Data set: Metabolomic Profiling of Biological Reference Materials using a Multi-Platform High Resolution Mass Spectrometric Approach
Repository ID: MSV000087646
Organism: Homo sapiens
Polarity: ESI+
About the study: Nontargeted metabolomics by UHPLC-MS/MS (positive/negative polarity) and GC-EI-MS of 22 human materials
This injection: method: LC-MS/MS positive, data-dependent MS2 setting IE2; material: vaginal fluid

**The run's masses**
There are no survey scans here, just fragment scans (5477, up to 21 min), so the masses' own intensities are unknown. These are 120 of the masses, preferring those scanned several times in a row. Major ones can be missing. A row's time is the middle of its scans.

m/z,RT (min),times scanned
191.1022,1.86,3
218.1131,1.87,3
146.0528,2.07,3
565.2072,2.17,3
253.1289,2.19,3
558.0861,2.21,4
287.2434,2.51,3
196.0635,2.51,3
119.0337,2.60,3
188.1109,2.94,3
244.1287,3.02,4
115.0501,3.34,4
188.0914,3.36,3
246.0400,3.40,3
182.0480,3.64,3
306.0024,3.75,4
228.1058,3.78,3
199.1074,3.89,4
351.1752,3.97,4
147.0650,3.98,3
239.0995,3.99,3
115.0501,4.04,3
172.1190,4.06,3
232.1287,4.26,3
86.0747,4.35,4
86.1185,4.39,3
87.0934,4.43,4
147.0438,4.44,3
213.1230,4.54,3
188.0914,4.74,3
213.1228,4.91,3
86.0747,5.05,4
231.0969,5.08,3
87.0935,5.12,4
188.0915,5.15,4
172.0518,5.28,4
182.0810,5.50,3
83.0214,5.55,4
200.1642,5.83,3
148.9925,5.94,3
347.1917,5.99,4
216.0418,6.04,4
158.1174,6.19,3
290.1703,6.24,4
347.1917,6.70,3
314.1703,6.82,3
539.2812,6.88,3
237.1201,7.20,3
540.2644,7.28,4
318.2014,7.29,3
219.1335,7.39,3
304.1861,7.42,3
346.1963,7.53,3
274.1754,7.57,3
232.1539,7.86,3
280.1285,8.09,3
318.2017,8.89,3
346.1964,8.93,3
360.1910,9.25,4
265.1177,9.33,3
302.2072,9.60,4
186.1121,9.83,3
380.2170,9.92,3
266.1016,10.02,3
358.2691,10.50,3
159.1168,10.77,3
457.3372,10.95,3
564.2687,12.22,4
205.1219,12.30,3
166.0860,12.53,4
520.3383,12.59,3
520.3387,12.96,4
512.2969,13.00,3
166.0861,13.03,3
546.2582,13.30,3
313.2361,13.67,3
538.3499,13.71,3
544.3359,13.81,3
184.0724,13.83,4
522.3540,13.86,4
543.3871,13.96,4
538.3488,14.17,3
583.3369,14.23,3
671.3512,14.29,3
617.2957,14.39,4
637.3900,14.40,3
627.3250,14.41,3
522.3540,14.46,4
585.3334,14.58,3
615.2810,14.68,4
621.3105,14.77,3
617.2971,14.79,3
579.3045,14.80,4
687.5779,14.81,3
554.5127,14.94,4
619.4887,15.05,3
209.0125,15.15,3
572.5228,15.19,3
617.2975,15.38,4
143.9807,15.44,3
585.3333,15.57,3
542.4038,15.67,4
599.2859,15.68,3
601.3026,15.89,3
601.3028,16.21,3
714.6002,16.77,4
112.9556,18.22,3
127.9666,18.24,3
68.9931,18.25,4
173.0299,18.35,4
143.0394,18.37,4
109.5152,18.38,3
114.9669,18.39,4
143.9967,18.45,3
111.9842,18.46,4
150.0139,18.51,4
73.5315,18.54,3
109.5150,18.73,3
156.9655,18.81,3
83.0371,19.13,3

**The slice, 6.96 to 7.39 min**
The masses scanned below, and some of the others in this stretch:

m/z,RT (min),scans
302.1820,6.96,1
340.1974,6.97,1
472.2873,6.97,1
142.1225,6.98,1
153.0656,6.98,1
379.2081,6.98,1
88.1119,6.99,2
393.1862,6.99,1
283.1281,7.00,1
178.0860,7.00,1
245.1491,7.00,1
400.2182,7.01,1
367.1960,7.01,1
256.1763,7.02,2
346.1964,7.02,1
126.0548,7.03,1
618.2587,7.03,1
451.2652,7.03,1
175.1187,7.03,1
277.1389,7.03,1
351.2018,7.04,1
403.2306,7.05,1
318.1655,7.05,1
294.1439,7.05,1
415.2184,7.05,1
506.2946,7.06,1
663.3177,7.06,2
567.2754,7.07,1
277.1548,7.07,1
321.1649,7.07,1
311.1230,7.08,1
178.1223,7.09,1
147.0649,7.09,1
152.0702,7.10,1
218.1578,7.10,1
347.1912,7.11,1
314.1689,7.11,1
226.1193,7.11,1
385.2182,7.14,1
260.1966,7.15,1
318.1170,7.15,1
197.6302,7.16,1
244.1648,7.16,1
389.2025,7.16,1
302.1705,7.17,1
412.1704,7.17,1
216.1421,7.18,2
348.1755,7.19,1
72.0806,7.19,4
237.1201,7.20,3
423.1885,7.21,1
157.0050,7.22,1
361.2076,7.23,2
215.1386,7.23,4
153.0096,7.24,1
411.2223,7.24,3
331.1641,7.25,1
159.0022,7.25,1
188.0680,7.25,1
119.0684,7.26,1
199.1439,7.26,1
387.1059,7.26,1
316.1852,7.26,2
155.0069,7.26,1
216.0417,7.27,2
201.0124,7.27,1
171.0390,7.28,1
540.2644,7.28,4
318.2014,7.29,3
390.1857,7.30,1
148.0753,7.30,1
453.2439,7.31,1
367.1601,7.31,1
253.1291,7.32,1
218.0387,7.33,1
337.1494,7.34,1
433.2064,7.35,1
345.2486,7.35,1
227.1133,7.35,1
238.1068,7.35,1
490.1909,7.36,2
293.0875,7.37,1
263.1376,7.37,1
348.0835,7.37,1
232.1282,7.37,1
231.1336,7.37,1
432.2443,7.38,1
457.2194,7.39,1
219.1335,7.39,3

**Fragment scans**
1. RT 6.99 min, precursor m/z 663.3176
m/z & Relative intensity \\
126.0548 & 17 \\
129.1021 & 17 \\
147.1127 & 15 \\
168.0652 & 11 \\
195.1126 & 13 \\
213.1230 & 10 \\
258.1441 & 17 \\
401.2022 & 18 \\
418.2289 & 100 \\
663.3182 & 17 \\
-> Candidate ion formulas, none certain: C27H47N6O13+, score 0.80. Top candidate: [M+H]+ of C27H46N6O13. Under C27H47N6O13+: assigned product ions: 258.1441 C11H20N3O4+, 213.1230 C10H17N2O3+, 195.1126 C10H15N2O2+, 168.0652 C8H10NO3+, 147.1127 C6H15N2O2+, 129.1021 C6H13N2O+, 126.0548 C6H8NO2+.

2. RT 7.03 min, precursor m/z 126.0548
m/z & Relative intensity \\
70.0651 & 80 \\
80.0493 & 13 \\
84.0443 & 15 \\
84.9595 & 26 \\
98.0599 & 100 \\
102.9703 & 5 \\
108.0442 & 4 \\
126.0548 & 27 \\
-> The ion is C6H8NO2+. Estimated probability 0.99.
Annotated peaks:
- 70.0651: C4H8N+
- 80.0493: C5H6N+
- 84.0443: C4H6NO+
- 98.0599: C5H8NO+
- 108.0442: C6H6NO+
- 126.0548: C6H8NO2+ (precursor)

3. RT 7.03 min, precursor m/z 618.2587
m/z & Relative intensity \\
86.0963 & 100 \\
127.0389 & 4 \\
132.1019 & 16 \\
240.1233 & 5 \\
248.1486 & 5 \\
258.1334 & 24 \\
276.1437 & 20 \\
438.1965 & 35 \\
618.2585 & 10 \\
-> Likely formula C24H43NO17 ([M+H]+, ion C24H44NO17+). Estimated probability 0.98.
Annotated peaks:
- 86.0963: C5H12N+
- 127.0389: C6H7O3+
- 132.1019: C6H14NO2+
- 240.1233: C12H18NO4+
- 248.1486: C11H22NO5+
- 258.1334: C12H20NO5+
- 276.1437: C12H22NO6+
- 438.1965: C18H32NO11+
- 618.2585: C24H44NO17+ (precursor)

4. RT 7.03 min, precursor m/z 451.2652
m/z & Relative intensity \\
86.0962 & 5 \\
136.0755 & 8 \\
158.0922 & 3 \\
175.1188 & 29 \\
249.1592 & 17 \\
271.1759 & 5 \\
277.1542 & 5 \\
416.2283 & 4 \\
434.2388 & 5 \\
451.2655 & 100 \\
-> Likely formula C21H34N6O5 ([M+H]+, ion C21H35N6O5+). Estimated probability 1.00. Likely class: Polypeptides.
Annotated peaks:
- 86.0962: C5H12N+
- 136.0755: C8H10NO+
- 158.0922: C6H12N3O2+
- 175.1188: C6H15N4O2+
- 249.1592: C14H21N2O2+
- 271.1759: C12H23N4O3+
- 277.1542: C15H21N2O3+
- 416.2283: C21H30N5O4+
- 434.2388: C21H32N5O5+
- 451.2655: C21H35N6O5+ (precursor)
Ranked candidates for C21H34N6O5 [M+H]+:
- tyrosylleucylarginine, CC(C)CC(NC(=O)C(N)Cc1ccc(O)cc1)C(=O)NC(CCCN=C(N)N)C(=O)O (8%)
- tyrosylisoleucylarginine, CCC(C)C(NC(=O)C(N)Cc1ccc(O)cc1)C(=O)NC(CCCN=C(N)N)C(=O)O (5%)
- none of these (87%)

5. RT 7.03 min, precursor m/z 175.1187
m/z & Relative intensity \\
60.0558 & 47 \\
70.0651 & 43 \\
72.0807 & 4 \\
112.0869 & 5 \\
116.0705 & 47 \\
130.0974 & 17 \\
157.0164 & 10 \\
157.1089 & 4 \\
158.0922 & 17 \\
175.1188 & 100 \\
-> Level 2: Arginine | C6H14N4O2 | [M+H]+ | N=C(N)NCCCC(N)C(=O)O. Belongs to Organic acids and derivatives / Carboxylic acids and derivatives.
Annotated peaks:
- 70.0651: C4H8N+
- 72.0807: C4H10N+
- 112.0869: C5H10N3+
- 116.0705: C5H10NO2+ from *CCCC(N)C(=O)O
- 130.0974: C5H12N3O+
- 157.1089: C6H13N4O+
- 158.0922: C6H12N3O2+
- 175.1188: C6H15N4O2+ (precursor)

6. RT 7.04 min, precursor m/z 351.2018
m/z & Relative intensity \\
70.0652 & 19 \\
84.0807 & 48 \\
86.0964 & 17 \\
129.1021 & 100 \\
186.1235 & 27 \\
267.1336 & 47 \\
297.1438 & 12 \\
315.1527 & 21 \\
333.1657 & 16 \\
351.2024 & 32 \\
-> Likely formula C17H26N4O4 ([M+H]+, ion C17H27N4O4+). Estimated probability 0.78.
Annotated peaks:
- 70.0652: C4H8N+
- 84.0807: C5H10N+
- 86.0964: C5H12N+
- 129.1021: C6H13N2O+
- 186.1235: C8H16N3O2+
- 267.1336: C13H19N2O4+
- 351.2024: C17H27N4O4+ (precursor)
Ranked candidates for C17H26N4O4 [M+H]+:
- Lys-Gly-Phe, NCCCCC(N)C(=O)NCC(=O)NC(Cc1ccccc1)C(=O)O (15%)
- phenylalanylglycyllysine, NCCCCC(NC(=O)CNC(=O)C(N)Cc1ccccc1)C(=O)O (8%)
- Lys-Phe-Gly, NCCCCC(N)C(=O)NC(Cc1ccccc1)C(=O)NCC(=O)O (8%)
- Phe-Lys-Gly, NCCCCC(NC(=O)C(N)Cc1ccccc1)C(=O)NCC(=O)O (7%)
- Gly-Lys-Phe, NCCCCC(NC(=O)CN)C(=O)NC(Cc1ccccc1)C(=O)O (5%)
- none of these (57%)

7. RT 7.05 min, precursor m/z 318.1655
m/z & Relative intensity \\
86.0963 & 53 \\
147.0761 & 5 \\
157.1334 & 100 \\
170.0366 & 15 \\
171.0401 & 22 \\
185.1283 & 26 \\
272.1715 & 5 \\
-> Likely formula C13H23N3O6 ([M+H]+, ion C13H24N3O6+). Estimated probability 0.96.
Annotated peaks:
- 86.0963: C5H12N+
- 147.0761: C5H11N2O3+
- 157.1334: C8H17N2O+
- 170.0366: C11H6O2+•
- 171.0401: C6H7N2O4+
- 185.1283: C9H17N2O2+

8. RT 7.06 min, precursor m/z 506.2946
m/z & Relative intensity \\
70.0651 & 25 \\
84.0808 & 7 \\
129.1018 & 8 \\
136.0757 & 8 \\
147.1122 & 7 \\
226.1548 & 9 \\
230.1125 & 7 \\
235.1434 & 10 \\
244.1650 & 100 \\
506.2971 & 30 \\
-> Low-mass fragments fit 147.1122 C6H15N2O2+, 136.0757 C8H10NO+, 129.1018 C6H13N2O+, 84.0808 C5H10N+, 70.0651 C4H8N+. Possible markers: 70.0651 (proline immonium).

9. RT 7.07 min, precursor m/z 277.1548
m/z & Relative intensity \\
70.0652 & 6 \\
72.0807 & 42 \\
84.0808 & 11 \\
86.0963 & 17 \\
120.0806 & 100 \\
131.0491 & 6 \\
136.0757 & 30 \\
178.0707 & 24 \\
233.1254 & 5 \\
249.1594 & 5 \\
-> Likely formula C15H20N2O3 ([M+H]+, ion C15H21N2O3+). Estimated probability 0.77.
Annotated peaks:
- 70.0652: C4H8N+
- 72.0807: C4H10N+
- 84.0808: C5H10N+
- 86.0963: C5H12N+
- 120.0806: C8H10N+
- 131.0491: C9H7O+
- 136.0757: C8H10NO+
- 249.1594: C14H21N2O2+
Ranked candidates for C15H22N2O4 [M+H-H2O]+:
- CC(C)C(NC(=O)C(O)C(N)Cc1ccccc1)C(=O)O (15%)
- none of these (85%)

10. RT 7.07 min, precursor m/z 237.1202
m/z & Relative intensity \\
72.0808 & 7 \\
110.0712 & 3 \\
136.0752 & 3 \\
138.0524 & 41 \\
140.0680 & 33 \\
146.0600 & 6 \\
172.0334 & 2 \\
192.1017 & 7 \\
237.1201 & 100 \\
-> Likely formula C10H18N2O3 ([M+Na]+, ion C10H18N2NaO3+). Estimated probability 0.96. Likely class: Carboxylic acids and derivatives.
Annotated peaks:
- 72.0808: C4H10N+
- 136.0752: C8H10NO+
- 138.0524: C5H9NNaO2+
- 140.0680: C5H11NNaO2+
- 146.0600: C9H8NO+
- 237.1201: C10H18N2NaO3+ (precursor)
Ranked candidates for C10H18N2O3 [M+Na]+:
- H-Pro-Val-OH, CC(C)C(NC(=O)C1CCCN1)C(=O)O (10%)
- Valylproline, CC(C)C(N)C(=O)N1CCCC1C(=O)O (9%)
- none of these (81%)

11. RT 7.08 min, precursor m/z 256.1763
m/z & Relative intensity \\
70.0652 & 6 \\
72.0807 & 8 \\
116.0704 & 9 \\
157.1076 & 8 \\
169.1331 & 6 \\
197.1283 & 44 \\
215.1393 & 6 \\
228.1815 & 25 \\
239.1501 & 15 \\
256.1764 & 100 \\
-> Likely formula C11H21N5O2 ([M+H]+, ion C11H22N5O2+). Estimated probability 0.88. Likely class: Carboxylic acids and derivatives.
Annotated peaks:
- 70.0652: C4H8N+
- 72.0807: C4H10N+
- 116.0704: C5H10NO2+
- 157.1076: C6H13N4O+
- 169.1331: C9H17N2O+
- 197.1283: C10H17N2O2+
- 228.1815: C10H22N5O+
- 239.1501: C11H19N4O2+
- 256.1764: C11H22N5O2+ (precursor)
Ranked candidates for C11H21N5O2 [M+H]+:
- CC(C)C1NC(=O)C(CCCNC(=N)N)NC1=O (in silico) (15%)
- none of these (85%)

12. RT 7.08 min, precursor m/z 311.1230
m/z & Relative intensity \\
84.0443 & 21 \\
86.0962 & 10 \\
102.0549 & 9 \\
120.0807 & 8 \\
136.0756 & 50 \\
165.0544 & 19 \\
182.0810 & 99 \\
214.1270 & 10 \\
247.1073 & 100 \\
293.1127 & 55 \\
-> [M+H]+ of C14H18N2O6. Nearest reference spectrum alpha-Glutamyl-Tyrosine, NC(CCC(=O)O)C(O)=NC(Cc1ccc(O)cc1)C(=O)O; the fit is partial, so an isomer is as likely. (Carboxylic acids and derivatives).
Annotated peaks:
- 84.0443: C4H6NO+
- 102.0549: C4H8NO2+
- 136.0756: C8H10NO+
- 165.0544: C9H9O3+
- 182.0810: C9H12NO3+
- 247.1073: C13H15N2O3+
- 293.1127: C14H17N2O5+

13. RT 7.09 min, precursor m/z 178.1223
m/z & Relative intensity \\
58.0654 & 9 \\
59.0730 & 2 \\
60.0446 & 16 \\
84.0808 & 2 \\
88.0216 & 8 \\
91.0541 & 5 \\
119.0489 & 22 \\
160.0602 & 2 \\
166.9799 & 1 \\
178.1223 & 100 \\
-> The ion is C11H16NO+. Estimated probability 1.00.
Annotated peaks:
- 58.0654: C3H8N+
- 60.0446: C2H6NO+
- 84.0808: C5H10N+
- 91.0541: C7H7+
- 119.0489: C8H7O+
- 178.1223: C11H16NO+ (precursor)
Ranked candidates for C11H16NO [M]+:
- trimethyl(phenacyl)azanium, C[N+](C)(C)CC(=O)c1ccccc1 (38%)
- (2-formylphenyl)methyl-trimethylazanium, C[N+](C)(C)Cc1ccccc1C=O (24%)
- (3-formylphenyl)methyl-trimethylazanium, C[N+](C)(C)Cc1cccc(C=O)c1 (7%)
- [(E)-2-(4-hydroxyphenyl)ethenyl]-trimethylazanium, C[N+](C)(C)C=Cc1ccc(O)cc1 (5%)
- (4-formylphenyl)methyl-trimethylazanium, C[N+](C)(C)Cc1ccc(C=O)cc1 (3%)
- none of these (23%)

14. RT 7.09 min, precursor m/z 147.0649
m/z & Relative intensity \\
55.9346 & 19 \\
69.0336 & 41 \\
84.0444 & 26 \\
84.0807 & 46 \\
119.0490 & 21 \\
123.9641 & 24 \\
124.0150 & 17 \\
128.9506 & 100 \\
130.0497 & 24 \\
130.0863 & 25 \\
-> Low-mass fragments fit 84.0807 C5H10N+, 84.0444 C4H6NO+, 69.0336 C4H5O+. Possible markers: 84.0807 (lysine or pipecolate immonium), 84.0444 (glutamate or glutamine fragment).

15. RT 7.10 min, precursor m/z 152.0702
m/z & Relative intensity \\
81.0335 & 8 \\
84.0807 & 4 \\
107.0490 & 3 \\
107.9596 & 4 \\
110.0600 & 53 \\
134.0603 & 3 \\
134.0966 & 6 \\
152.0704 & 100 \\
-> The ion is C8H10NO2+. Estimated probability 1.00.
Annotated peaks:
- 81.0335: C5H5O+
- 107.0490: C7H7O+
- 110.0600: C6H8NO+
- 134.0603: C8H8NO+
- 152.0704: C8H10NO2+ (precursor)

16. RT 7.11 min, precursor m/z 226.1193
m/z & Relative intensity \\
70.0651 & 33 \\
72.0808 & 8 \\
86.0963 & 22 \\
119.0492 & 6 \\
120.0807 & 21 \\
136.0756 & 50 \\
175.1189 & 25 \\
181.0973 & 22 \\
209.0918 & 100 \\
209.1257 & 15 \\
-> Precursor loses NH3 to 209.0918, CH3NO to 181.0973. Low-mass fragments fit 136.0756 C8H10NO+, 120.0807 C8H10N+, 86.0963 C5H12N+, 72.0808 C4H10N+, 70.0651 C4H8N+. Possible markers: 136.0756 (tyrosine immonium), 120.0807 (phenylalanine immonium), 86.0963 (leucine or isoleucine immonium).

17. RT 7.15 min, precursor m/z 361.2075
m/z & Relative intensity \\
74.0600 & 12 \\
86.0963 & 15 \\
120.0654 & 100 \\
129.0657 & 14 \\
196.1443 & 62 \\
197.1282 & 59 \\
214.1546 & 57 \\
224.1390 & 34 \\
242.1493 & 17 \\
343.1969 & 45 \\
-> Likely formula C15H28N4O6 ([M+H]+, ion C15H29N4O6+). Estimated probability 0.98.
Annotated peaks:
- 74.0600: C3H8NO+
- 86.0963: C5H12N+
- 120.0654: C4H10NO3+
- 129.0657: C5H9N2O2+
- 196.1443: C10H18N3O+
- 197.1282: C10H17N2O2+
- 214.1546: C10H20N3O2+
- 224.1390: C11H18N3O2+
- 242.1493: C11H20N3O3+
- 343.1969: C15H27N4O5+
Ranked candidates for C15H28N4O6 [M+H]+:
- Gln-Leu-Thr, CC(C)CC(NC(=O)C(N)CCC(N)=O)C(=O)NC(C(=O)O)C(C)O (11%)
- Gln-Ile-Thr, CCC(C)C(NC(=O)C(N)CCC(N)=O)C(=O)NC(C(=O)O)C(C)O (8%)
- none of these (81%)

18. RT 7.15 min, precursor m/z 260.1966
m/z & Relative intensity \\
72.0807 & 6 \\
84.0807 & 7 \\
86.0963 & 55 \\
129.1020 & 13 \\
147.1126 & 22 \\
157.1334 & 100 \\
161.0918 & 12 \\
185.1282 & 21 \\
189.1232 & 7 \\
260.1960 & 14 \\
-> Likely formula C12H25N3O3 ([M+H]+, ion C12H26N3O3+). Estimated probability 0.83. Likely class: Carboxylic acids and derivatives. This scan alone may not settle the call.
Annotated peaks:
- 72.0807: C4H10N+
- 84.0807: C5H10N+
- 86.0963: C5H12N+
- 129.1020: C6H13N2O+
- 147.1126: C6H15N2O2+
- 157.1334: C8H17N2O+
- 161.0918: C6H13N2O3+
- 185.1282: C9H17N2O2+
- 189.1232: C8H17N2O3+
- 260.1960: C12H26N3O3+ (precursor)

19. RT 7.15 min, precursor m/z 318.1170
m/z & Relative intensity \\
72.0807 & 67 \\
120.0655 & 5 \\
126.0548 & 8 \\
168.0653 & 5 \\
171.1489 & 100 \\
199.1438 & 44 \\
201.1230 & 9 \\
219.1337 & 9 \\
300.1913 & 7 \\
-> Low-mass fragments fit 168.0653 C8H10NO3+, 126.0548 C6H8NO2+, 120.0655 C4H10NO3+, 72.0807 C4H10N+.

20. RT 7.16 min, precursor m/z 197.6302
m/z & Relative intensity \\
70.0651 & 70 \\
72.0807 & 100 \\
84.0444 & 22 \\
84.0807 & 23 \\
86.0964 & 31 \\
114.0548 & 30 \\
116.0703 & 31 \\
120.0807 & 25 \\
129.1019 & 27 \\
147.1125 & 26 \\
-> Unknown.

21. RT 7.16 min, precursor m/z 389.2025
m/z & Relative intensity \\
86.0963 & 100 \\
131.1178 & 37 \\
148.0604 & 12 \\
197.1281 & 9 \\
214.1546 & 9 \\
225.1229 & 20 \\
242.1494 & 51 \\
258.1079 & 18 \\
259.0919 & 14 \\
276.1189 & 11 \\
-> Likely formula C16H28N4O7 ([M+H]+, ion C16H29N4O7+). Estimated probability 0.97.
Annotated peaks:
- 86.0963: C5H12N+
- 131.1178: C6H15N2O+
- 148.0604: C5H10NO4+
- 197.1281: C10H17N2O2+
- 214.1546: C10H20N3O2+
- 225.1229: C11H17N2O3+
- 242.1494: C11H20N3O3+
- 258.1079: C10H16N3O5+
- 259.0919: C10H15N2O6+
- 276.1189: C10H18N3O6+
Ranked candidates for C16H28N4O7 [M+H]+:
- Ile-Gln-Glu, CCC(C)C(N)C(=O)NC(CCC(N)=O)C(=O)NC(CCC(=O)O)C(=O)O (17%)
- Leu-Gln-Glu, CC(C)CC(N)C(=O)NC(CCC(N)=O)C(=O)NC(CCC(=O)O)C(=O)O (11%)
- none of these (72%)

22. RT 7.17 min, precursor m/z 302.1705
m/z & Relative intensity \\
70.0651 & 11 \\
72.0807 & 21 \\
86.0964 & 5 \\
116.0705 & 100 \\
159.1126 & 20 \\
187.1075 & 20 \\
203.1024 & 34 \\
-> Tentatively Ser-Val-Pro, CC(C)C(NC(=O)C(N)CO)C(=O)N1CCCC1C(=O)O or a related isomer (C13H23N3O5, [M+H]+). Estimated probability 0.69. Likely class: Carboxylic acids and derivatives.
Annotated peaks:
- 70.0651: C4H8N+
- 72.0807: C4H10N+
- 86.0964: C5H12N+
- 116.0705: C5H10NO2+
- 159.1126: C7H15N2O2+
- 187.1075: C8H15N2O3+
- 203.1024: C8H15N2O4+

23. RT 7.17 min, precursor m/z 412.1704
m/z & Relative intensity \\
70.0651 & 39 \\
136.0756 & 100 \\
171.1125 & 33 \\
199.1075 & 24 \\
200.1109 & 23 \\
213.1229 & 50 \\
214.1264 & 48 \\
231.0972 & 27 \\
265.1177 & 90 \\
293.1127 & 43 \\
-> Tentative composition C18H26N3O8+. Estimated probability 0.89.
Annotated peaks:
- 70.0651: C4H8N+
- 136.0756: C8H10NO+
- 171.1125: C8H15N2O2+
- 199.1075: C9H15N2O3+
- 213.1229: C10H17N2O3+
- 231.0972: C9H15N2O5+
- 265.1177: C13H17N2O4+
- 293.1127: C14H17N2O5+
Ranked candidates for C18H25N3O8 [M+H]+:
- Tyr-Glu-Thr, CC(O)C(NC(=O)C(CCC(=O)O)NC(=O)C(N)Cc1ccc(O)cc1)C(=O)O (19%)
- Glu-Tyr-Thr, CC(O)C(NC(=O)C(Cc1ccc(O)cc1)NC(=O)C(N)CCC(=O)O)C(=O)O (14%)
- CC(O)C(NC(=O)C(CCC(=O)O)NC(=O)C(N)Cc1cccc(O)c1)C(=O)O (in silico) (3%)
- none of these (64%)

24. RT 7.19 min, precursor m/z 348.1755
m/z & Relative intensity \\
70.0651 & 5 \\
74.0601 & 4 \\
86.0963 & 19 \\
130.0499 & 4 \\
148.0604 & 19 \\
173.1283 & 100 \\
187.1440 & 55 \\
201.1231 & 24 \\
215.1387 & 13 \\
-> Likely formula C14H25N3O7 ([M+H]+, ion C14H26N3O7+). Estimated probability 0.97. Likely class: Polypeptides.
Annotated peaks:
- 70.0651: C4H8N+
- 74.0601: C3H8NO+
- 86.0963: C5H12N+
- 130.0499: C5H8NO3+
- 148.0604: C5H10NO4+
- 173.1283: C8H17N2O2+
- 187.1440: C9H19N2O2+
- 201.1231: C9H17N2O3+
- 215.1387: C10H19N2O3+
Ranked candidates for C14H25N3O7 [M+H]+:
- Leu-Ser-Glu, CC(C)CC(N)C(=O)NC(CO)C(=O)NC(CCC(=O)O)C(=O)O (17%)
- none of these (83%)

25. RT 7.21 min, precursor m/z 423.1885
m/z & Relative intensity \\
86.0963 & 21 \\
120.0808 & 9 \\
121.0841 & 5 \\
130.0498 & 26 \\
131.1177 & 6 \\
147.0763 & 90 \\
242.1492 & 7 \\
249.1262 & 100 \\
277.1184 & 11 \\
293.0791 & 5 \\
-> Low-mass fragments fit 147.0763 C5H11N2O3+, 131.1177 C6H15N2O+, 130.0498 C5H8NO3+, 120.0808 C8H10N+, 86.0963 C5H12N+. Possible markers: 86.0963 (leucine or isoleucine immonium).

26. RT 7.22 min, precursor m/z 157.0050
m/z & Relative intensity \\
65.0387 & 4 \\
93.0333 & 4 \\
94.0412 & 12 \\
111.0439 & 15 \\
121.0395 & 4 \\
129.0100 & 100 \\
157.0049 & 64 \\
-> The ion is C7H6ClO2+. Possibly formed in the source. Estimated probability 0.99.
Annotated peaks:
- 65.0387: C5H5+
- 93.0333: C6H5O+
- 94.0412: C6H6O+•
- 129.0100: C6H6ClO+
- 157.0049: C7H6ClO2+ (precursor)

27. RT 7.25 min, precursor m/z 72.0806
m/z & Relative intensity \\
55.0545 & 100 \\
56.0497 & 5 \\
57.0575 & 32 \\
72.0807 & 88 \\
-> The ion is C4H10N+. Possibly formed in the source. Estimated probability 1.00.
Annotated peaks:
- 55.0545: C4H7+
- 56.0497: C3H6N+
- 72.0807: C4H10N+ (precursor)

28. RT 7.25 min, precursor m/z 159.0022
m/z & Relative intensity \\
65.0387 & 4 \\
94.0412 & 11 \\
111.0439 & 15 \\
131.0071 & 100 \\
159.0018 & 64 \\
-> Precursor loses CO to 131.0071.

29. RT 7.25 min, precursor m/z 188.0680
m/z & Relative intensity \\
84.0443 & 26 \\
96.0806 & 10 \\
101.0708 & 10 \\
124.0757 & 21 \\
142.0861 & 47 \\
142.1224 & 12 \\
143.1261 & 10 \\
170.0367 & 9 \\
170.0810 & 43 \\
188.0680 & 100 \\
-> The ion is C9H11NNaO2+. Another ion of the same compound would help confirm this.

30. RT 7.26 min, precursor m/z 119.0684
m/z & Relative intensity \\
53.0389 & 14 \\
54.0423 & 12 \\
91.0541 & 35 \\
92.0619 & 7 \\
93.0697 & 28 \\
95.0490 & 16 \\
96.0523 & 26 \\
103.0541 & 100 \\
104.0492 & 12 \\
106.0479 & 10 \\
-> Tentative composition C8H8N+. The selected precursor is its M+1 isotope peak.

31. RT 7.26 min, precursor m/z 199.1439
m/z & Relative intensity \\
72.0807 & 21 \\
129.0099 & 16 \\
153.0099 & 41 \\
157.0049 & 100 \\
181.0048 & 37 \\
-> Tentative composition C10H19N2O2+. This scan alone may not settle the call. Some main peaks are unassigned, so the spectrum may be mixed.

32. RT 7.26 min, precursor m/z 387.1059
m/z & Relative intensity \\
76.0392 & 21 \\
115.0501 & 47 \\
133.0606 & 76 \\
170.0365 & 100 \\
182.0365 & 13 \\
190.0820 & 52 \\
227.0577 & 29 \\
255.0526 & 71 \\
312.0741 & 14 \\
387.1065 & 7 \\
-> Likely formula C15H19ClN4O6 ([M+H]+, ion C15H20ClN4O6+). Estimated probability 1.00. Likely class: Polypeptides.
Annotated peaks:
- 76.0392: C2H6NO2+
- 115.0501: C4H7N2O2+
- 133.0606: C4H9N2O3+
- 170.0365: C8H9ClNO+
- 182.0365: C9H9ClNO+
- 190.0820: C6H12N3O4+
- 227.0577: C10H12ClN2O2+
- 255.0526: C11H12ClN2O3+
- 312.0741: C13H15ClN3O4+
- 387.1065: C15H20ClN4O6+ (precursor)
Ranked candidates for C15H19ClN4O6 [M+H]+:
- NC(Cc1ccc(O)c(Cl)c1)C(=O)NCC(=O)NCC(=O)NCC(=O)O (in silico) (25%)
- none of these (75%)

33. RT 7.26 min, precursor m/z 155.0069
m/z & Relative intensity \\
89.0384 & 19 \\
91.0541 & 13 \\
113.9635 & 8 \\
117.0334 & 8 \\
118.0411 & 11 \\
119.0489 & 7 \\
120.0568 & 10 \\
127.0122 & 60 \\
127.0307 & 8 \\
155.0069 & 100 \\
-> Tentative composition C8H6ClO+. The selected precursor is its M+2 isotope peak.

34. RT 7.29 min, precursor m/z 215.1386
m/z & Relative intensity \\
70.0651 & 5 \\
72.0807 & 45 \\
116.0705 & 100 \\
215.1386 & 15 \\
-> Likely Valylproline, CC(C)C(N)C(=O)N1CCCC1C(=O)O or a close isomer (C10H18N2O3, [M+H]+). Estimated probability 0.77. Likely class: Carboxylic acids and derivatives.
Annotated peaks:
- 70.0651: C4H8N+
- 72.0807: C4H10N+
- 116.0705: C5H10NO2+
- 215.1386: C10H19N2O3+ (precursor)

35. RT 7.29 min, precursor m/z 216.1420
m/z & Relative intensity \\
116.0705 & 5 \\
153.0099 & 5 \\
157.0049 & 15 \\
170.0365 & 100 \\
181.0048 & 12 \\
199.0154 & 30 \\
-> The ion is C10H19N2O3+. The selected precursor is its M+1 isotope peak.

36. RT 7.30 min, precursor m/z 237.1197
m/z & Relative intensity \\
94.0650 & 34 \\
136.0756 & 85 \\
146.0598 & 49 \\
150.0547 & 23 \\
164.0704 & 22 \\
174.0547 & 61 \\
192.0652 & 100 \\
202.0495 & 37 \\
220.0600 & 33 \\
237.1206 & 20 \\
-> Tentative composition C10H18N2NaO3+. This scan alone may not settle the call.

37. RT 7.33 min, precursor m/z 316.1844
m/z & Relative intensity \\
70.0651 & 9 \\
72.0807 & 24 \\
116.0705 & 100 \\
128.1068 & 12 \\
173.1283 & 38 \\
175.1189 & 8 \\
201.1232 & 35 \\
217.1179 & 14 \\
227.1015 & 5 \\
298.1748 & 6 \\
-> Tentatively Thr-Val-Pro, CC(C)C(NC(=O)C(N)C(C)O)C(=O)N1CCCC1C(=O)O or a related isomer (C14H25N3O5, [M+H]+). Estimated probability 0.51. Likely class: Carboxylic acids and derivatives.
Annotated peaks:
- 70.0651: C4H8N+
- 72.0807: C4H10N+
- 116.0705: C5H10NO2+
- 128.1068: C7H14NO+
- 173.1283: C8H17N2O2+
- 201.1232: C9H17N2O3+
- 217.1179: C9H17N2O4+
- 227.1015: C10H15N2O4+
- 298.1748: C14H24N3O4+
Ranked candidates for C14H25N3O5 [M+H]+:
- Thr-Val-Pro, CC(C)C(NC(=O)C(N)C(C)O)C(=O)N1CCCC1C(=O)O (24%)
- Val-Thr-Pro, CC(C)C(N)C(=O)NC(C(=O)N1CCCC1C(=O)O)C(C)O (9%)
- none of these (67%)

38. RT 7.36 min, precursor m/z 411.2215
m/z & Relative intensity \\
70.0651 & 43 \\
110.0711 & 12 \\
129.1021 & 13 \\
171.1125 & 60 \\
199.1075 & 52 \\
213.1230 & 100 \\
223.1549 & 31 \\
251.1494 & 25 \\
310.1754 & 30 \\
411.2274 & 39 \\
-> Likely formula C19H30N4O6 ([M+H]+, ion C19H31N4O6+). Estimated probability 0.96. Likely class: Polypeptides.
Annotated peaks:
- 70.0651: C4H8N+
- 110.0711: C5H8N3+
- 129.1021: C6H13N2O+
- 171.1125: C8H15N2O2+
- 199.1075: C9H15N2O3+
- 213.1230: C10H17N2O3+
- 223.1549: C11H19N4O+
- 310.1754: C15H24N3O4+
- 411.2274: C19H31N4O6+ (precursor)
Ranked candidates for C19H30N4O6 [M+H]+:
- CC(O)C(N)C(=O)N1CCCC1C(=O)N1CCCC1C(=O)N1CCCC1C(=O)O (in silico) (22%)
- none of these (78%)

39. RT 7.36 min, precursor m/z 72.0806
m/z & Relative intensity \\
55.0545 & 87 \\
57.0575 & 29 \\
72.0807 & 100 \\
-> The ion is C4H10N+. Possibly formed in the source. Estimated probability 1.00.
Annotated peaks:
- 55.0545: C4H7+
- 72.0807: C4H10N+ (precursor)

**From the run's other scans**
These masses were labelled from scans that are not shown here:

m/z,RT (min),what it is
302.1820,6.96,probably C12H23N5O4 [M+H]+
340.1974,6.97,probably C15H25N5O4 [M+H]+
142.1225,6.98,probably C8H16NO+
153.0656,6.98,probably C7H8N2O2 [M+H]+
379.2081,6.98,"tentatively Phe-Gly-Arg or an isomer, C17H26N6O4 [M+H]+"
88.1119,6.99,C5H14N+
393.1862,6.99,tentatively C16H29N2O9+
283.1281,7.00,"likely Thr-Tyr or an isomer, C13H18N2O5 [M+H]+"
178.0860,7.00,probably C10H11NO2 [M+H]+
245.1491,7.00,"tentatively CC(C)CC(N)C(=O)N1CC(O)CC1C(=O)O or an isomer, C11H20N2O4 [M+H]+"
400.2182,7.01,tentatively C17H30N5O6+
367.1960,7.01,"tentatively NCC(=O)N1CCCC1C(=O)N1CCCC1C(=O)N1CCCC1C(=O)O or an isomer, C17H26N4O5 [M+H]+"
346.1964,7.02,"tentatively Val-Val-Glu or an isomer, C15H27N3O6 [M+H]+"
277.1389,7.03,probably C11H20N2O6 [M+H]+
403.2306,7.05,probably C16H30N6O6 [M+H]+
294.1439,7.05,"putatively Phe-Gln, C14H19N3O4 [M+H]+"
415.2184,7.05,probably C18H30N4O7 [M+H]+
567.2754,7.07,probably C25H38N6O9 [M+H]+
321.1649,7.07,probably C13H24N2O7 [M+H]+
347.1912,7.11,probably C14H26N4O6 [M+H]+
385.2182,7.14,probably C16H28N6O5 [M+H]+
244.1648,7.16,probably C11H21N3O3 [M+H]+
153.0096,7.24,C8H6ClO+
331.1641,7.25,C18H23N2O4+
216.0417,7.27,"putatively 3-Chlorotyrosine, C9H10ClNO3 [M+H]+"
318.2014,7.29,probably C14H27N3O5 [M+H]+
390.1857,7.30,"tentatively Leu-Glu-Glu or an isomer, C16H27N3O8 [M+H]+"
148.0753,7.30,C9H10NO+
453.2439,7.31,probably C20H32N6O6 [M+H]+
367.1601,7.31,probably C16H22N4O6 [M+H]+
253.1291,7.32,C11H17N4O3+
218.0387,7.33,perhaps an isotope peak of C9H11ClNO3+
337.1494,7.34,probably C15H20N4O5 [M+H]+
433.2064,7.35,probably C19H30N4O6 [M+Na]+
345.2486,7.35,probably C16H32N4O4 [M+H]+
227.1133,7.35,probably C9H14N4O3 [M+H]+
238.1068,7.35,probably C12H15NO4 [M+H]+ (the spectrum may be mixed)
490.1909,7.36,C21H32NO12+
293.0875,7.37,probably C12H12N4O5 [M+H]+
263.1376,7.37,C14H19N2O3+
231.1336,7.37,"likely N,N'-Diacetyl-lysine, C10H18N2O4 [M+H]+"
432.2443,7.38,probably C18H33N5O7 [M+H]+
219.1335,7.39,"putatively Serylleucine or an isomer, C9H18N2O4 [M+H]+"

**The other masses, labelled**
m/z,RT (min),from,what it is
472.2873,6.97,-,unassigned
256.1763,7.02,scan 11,probably C11H21N5O2 [M+H]+
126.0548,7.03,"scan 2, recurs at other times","C6H8NO2+ (perhaps background, or a peak's tail)"
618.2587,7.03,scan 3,probably C24H43NO17 [M+H]+
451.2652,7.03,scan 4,probably C21H34N6O5 [M+H]+
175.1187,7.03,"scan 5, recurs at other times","putatively Arginine, C6H14N4O2 [M+H]+ (perhaps background, or a peak's tail)"
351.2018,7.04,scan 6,probably C17H26N4O4 [M+H]+
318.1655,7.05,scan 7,probably C13H23N3O6 [M+H]+
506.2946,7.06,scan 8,unassigned
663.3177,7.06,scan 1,unassigned
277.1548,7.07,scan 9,probably C15H20N2O3 [M+H]+
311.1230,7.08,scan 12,"tentatively alpha-Glutamyl-Tyrosine or an isomer, C14H18N2O6 [M+H]+"
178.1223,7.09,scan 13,C11H16NO+
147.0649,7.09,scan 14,unassigned
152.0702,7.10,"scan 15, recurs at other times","C8H10NO2+ (perhaps background, or a peak's tail)"
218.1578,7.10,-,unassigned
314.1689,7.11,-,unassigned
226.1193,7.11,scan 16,unassigned
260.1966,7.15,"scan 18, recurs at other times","probably C12H25N3O3 [M+H]+ (perhaps background, or a peak's tail)"
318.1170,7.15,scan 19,unassigned
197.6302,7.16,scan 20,unassigned
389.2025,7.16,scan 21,probably C16H28N4O7 [M+H]+
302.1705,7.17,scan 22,"tentatively Ser-Val-Pro or an isomer, C13H23N3O5 [M+H]+"
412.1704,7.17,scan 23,tentatively C18H26N3O8+
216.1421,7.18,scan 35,perhaps an isotope peak of C10H19N2O3+
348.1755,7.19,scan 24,probably C14H25N3O7 [M+H]+
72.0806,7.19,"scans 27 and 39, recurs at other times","C4H10N+ (perhaps background, or a peak's tail)"
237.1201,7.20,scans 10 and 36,probably C10H18N2O3 [M+Na]+
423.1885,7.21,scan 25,unassigned
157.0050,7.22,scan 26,C7H6ClO2+
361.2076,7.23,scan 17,probably C15H28N4O6 [M+H]+
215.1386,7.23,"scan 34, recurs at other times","likely Valylproline or an isomer, C10H18N2O3 [M+H]+ (perhaps background, or a peak's tail)"
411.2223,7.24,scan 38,probably C19H30N4O6 [M+H]+
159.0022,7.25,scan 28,unassigned
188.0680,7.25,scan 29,probably C9H11NNaO2+
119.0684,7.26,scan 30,perhaps an isotope peak of C8H8N+
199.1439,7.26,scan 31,tentatively C10H19N2O2+ (the spectrum may be mixed)
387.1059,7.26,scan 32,probably C15H19ClN4O6 [M+H]+
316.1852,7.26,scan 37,"tentatively Thr-Val-Pro or an isomer, C14H25N3O5 [M+H]+"
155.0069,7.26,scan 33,perhaps an isotope peak of C8H6ClO+
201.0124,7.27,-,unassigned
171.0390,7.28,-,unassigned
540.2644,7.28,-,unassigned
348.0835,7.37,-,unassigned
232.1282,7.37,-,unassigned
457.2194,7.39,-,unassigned